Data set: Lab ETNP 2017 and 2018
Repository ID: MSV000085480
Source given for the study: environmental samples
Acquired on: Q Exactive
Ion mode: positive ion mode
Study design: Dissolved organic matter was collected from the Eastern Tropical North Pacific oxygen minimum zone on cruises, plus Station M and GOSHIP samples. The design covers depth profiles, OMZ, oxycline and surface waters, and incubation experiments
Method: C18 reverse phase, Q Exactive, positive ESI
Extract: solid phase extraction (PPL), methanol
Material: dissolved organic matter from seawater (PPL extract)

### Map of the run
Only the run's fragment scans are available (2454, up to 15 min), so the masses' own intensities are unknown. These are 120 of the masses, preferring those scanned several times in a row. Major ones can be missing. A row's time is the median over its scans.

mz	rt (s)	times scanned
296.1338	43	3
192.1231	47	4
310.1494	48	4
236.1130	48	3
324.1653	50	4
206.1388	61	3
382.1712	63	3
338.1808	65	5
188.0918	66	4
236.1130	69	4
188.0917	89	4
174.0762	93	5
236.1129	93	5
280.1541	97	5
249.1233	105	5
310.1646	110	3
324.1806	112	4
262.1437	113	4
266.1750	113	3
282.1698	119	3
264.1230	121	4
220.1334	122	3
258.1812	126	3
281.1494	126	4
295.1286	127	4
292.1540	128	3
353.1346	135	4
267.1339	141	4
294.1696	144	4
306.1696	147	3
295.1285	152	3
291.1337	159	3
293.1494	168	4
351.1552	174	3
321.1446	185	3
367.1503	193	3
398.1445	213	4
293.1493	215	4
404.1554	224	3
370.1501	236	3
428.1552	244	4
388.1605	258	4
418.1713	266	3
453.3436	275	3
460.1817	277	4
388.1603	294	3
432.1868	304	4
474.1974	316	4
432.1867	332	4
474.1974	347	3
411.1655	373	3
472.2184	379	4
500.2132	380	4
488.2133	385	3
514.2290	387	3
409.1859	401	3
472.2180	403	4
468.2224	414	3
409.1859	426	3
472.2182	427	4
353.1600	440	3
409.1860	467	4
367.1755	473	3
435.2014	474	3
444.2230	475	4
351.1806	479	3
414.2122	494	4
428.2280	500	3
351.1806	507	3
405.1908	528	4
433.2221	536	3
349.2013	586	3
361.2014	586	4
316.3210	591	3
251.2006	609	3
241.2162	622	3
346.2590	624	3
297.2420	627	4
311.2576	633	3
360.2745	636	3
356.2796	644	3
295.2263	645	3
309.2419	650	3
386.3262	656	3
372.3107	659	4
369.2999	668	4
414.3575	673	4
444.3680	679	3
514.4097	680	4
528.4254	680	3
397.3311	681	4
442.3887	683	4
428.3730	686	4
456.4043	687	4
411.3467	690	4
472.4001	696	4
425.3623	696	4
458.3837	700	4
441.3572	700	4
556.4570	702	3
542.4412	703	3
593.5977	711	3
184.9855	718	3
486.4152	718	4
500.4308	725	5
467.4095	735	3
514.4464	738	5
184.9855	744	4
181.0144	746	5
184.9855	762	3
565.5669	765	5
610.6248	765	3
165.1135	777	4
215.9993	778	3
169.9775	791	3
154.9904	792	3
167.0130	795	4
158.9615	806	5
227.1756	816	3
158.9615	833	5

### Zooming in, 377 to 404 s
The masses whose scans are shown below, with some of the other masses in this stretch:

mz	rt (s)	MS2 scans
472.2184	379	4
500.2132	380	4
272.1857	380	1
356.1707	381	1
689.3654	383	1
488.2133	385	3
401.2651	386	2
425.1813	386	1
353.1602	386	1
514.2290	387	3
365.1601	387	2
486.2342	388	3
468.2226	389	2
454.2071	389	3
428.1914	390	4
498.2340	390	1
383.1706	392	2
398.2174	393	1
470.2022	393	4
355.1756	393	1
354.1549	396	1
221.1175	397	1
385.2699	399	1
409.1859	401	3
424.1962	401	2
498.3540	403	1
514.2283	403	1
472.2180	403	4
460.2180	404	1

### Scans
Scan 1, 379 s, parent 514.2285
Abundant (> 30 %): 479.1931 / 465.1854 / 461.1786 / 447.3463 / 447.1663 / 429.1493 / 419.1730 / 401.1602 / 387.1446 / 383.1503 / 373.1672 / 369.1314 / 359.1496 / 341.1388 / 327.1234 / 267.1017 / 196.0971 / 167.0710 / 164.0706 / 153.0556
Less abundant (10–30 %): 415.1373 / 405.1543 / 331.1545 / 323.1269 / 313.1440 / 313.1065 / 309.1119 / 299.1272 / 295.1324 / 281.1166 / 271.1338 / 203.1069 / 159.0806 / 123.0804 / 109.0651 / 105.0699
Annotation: Composition C24H36NO11+; not identified further. Estimated probability 1.00.

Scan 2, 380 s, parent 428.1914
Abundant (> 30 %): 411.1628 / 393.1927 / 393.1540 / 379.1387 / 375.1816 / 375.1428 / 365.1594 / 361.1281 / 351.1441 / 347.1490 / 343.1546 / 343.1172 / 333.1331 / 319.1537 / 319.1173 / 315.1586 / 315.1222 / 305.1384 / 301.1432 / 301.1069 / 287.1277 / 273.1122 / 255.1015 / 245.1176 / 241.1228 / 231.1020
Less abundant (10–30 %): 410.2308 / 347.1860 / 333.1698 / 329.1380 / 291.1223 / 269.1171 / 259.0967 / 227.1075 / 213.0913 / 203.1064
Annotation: C20H30NO9+; most likely C20H26O9 as [M+NH4]+. No structure assigned. Estimated probability 0.96.

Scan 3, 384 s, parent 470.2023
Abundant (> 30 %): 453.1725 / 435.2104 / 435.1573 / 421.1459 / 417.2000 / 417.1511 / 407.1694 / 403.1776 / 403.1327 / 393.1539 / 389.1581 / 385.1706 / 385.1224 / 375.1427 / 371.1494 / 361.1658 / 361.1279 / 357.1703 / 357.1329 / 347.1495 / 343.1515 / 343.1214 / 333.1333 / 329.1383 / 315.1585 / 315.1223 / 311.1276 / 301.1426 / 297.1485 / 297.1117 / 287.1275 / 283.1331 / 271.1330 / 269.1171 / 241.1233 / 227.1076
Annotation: Composition C22H32NO10+; not identified further. Estimated probability 1.00.

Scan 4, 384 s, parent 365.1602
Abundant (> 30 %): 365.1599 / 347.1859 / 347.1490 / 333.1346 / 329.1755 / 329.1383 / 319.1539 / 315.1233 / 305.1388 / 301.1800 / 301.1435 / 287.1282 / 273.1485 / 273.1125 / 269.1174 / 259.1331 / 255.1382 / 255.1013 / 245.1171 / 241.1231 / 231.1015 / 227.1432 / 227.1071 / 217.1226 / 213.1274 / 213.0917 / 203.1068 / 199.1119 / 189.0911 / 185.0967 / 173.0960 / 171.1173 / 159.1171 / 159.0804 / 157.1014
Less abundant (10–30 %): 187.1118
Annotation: C19H25O7+; most likely C19H24O7 as [M+H]+. No structure assigned. Estimated probability 0.90.

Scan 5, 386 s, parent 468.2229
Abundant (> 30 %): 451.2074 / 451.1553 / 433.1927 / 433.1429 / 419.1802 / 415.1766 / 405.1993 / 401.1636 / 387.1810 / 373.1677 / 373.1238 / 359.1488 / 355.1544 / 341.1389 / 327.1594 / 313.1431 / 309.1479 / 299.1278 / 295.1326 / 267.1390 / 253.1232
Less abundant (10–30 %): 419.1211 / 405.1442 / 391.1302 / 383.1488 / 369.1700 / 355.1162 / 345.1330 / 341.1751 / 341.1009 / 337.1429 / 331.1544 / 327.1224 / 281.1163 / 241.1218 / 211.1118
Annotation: Composition C23H34NO9+; not identified further. Estimated probability 0.97.

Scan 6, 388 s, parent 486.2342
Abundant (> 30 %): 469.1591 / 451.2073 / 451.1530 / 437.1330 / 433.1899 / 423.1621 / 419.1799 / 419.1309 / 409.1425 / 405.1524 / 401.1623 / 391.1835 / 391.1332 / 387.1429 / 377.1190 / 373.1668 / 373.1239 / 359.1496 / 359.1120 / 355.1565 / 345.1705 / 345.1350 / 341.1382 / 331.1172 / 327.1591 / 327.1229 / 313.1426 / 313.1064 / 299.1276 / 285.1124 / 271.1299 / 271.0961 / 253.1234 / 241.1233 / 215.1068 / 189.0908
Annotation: Likely calcium adduct ion: CaC18H39N4O7Na+. Estimated probability 0.59.

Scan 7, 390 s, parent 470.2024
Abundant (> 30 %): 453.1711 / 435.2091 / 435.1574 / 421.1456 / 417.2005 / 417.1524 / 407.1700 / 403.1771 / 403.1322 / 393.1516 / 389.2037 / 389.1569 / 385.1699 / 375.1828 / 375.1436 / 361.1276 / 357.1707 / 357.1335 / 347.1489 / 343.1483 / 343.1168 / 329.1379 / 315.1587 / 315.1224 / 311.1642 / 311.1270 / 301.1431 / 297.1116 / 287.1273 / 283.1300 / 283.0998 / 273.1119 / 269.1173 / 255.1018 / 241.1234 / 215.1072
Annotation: Composition C22H32NO10+; not identified further. Estimated probability 1.00.

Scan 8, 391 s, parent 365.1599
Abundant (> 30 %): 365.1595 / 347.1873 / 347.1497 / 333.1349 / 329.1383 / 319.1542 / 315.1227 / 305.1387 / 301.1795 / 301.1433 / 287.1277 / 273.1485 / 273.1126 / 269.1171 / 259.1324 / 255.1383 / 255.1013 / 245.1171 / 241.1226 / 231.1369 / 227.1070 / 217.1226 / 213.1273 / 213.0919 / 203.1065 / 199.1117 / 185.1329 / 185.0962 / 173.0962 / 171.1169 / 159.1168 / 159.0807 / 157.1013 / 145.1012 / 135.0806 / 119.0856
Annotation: C19H25O7+; most likely C19H24O7 as [M+H]+. No structure assigned. Estimated probability 0.89.

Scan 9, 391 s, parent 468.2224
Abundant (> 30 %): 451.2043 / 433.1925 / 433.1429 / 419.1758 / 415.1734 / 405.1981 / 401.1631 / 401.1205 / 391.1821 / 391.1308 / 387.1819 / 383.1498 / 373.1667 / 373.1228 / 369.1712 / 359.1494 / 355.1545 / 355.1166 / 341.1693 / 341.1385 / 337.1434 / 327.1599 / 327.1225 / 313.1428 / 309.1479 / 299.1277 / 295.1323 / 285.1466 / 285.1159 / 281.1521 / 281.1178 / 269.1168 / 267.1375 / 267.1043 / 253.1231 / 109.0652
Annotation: Composition C23H34NO9+; not identified further. Estimated probability 0.99.

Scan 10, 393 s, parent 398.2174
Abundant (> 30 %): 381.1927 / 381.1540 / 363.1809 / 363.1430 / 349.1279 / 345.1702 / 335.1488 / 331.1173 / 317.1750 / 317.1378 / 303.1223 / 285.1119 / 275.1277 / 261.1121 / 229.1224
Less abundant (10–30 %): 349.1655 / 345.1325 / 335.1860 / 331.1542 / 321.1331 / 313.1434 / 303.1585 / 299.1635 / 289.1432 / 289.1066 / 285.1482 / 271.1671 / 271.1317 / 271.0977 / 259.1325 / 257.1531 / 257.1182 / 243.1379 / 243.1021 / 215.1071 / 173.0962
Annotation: C20H32NO7+; most likely C20H28O7 as [M+NH4]+. No structure assigned. Estimated probability 0.98.

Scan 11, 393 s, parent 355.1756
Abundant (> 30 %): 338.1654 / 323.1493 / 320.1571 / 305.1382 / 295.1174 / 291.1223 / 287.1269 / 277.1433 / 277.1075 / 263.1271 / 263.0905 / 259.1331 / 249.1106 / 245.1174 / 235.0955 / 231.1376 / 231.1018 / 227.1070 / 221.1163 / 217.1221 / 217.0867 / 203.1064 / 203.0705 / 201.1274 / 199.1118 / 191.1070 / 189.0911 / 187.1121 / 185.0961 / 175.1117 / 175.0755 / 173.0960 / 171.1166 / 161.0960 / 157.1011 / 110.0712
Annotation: C18H27O7+; most likely C18H26O7 as [M+H]+. No structure assigned. Estimated probability 0.94.

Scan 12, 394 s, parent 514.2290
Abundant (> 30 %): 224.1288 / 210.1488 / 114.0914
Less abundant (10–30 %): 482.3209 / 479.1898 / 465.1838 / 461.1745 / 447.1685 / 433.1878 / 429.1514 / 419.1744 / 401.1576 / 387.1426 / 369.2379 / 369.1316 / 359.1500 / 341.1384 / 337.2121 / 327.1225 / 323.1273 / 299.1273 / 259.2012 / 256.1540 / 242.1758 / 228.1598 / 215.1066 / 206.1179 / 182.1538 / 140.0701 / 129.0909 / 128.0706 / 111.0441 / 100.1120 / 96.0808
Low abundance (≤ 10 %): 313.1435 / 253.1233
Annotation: Ion formula probably C24H36NO11+. Estimated probability 0.84.

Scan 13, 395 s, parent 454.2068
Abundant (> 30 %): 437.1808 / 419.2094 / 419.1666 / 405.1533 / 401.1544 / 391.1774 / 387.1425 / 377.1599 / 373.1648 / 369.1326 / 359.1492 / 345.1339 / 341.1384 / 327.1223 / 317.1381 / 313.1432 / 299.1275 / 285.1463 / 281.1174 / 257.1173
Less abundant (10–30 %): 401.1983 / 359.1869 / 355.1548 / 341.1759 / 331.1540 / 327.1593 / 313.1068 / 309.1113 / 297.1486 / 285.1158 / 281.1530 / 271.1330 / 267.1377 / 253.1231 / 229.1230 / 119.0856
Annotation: C22H32NO9+; most likely C22H28O9 as [M+NH4]+. No structure assigned. Estimated probability 0.96.

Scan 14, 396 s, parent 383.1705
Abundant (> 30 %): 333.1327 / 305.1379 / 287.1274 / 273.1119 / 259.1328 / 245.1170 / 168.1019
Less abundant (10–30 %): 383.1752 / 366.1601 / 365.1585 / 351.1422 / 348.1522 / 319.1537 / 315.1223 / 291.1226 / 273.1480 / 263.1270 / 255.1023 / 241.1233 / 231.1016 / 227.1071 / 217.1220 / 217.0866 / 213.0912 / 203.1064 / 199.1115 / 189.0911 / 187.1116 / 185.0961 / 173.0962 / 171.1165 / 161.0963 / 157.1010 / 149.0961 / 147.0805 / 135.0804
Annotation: C19H27O8+; most likely C19H26O8 as [M+H]+. No structure assigned. Estimated probability 0.94.

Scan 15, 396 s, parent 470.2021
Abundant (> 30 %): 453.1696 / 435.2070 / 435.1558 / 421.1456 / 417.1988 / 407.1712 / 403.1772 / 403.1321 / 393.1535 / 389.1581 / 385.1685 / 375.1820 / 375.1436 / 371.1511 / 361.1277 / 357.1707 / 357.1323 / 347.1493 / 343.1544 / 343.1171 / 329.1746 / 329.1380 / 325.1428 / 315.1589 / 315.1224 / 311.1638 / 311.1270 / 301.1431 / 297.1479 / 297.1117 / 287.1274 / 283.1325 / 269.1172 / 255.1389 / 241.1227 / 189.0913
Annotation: Composition C22H32NO10+; not identified further. Estimated probability 1.00.

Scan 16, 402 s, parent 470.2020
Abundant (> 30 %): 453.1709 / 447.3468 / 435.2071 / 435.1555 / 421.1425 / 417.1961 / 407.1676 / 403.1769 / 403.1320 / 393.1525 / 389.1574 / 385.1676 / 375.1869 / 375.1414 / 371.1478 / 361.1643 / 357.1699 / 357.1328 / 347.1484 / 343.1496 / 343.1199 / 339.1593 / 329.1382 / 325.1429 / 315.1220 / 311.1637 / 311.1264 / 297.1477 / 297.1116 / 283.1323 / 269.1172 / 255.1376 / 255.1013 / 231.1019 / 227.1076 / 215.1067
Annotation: Composition C22H32NO10+; not identified further. This scan alone may not settle the call. Estimated probability 0.98.

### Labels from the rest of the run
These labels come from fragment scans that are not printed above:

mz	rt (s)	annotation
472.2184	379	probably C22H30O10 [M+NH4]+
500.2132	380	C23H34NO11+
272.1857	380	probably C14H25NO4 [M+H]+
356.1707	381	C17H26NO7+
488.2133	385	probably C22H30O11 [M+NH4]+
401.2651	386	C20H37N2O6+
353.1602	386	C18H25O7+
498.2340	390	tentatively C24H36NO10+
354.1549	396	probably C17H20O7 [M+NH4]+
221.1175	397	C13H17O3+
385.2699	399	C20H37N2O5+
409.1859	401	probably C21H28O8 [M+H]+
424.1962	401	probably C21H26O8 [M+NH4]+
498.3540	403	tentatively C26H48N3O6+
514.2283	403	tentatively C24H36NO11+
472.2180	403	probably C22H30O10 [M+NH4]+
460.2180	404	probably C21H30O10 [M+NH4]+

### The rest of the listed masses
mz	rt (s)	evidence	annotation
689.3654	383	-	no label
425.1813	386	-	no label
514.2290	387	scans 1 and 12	C24H36NO11+
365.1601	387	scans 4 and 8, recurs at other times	probably C19H24O7 [M+H]+ (perhaps background, or a peak's tail)
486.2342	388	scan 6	probably a calcium adduct ion
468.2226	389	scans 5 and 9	C23H34NO9+
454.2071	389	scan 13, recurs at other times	probably C22H28O9 [M+NH4]+ (perhaps background, or a peak's tail)
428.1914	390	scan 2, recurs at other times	probably C20H26O9 [M+NH4]+ (perhaps background, or a peak's tail)
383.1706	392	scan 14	probably C19H26O8 [M+H]+
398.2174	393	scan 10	probably C20H28O7 [M+NH4]+
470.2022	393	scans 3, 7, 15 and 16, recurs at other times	C22H32NO10+ (perhaps background, or a peak's tail)
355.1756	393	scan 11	probably C18H26O7 [M+H]+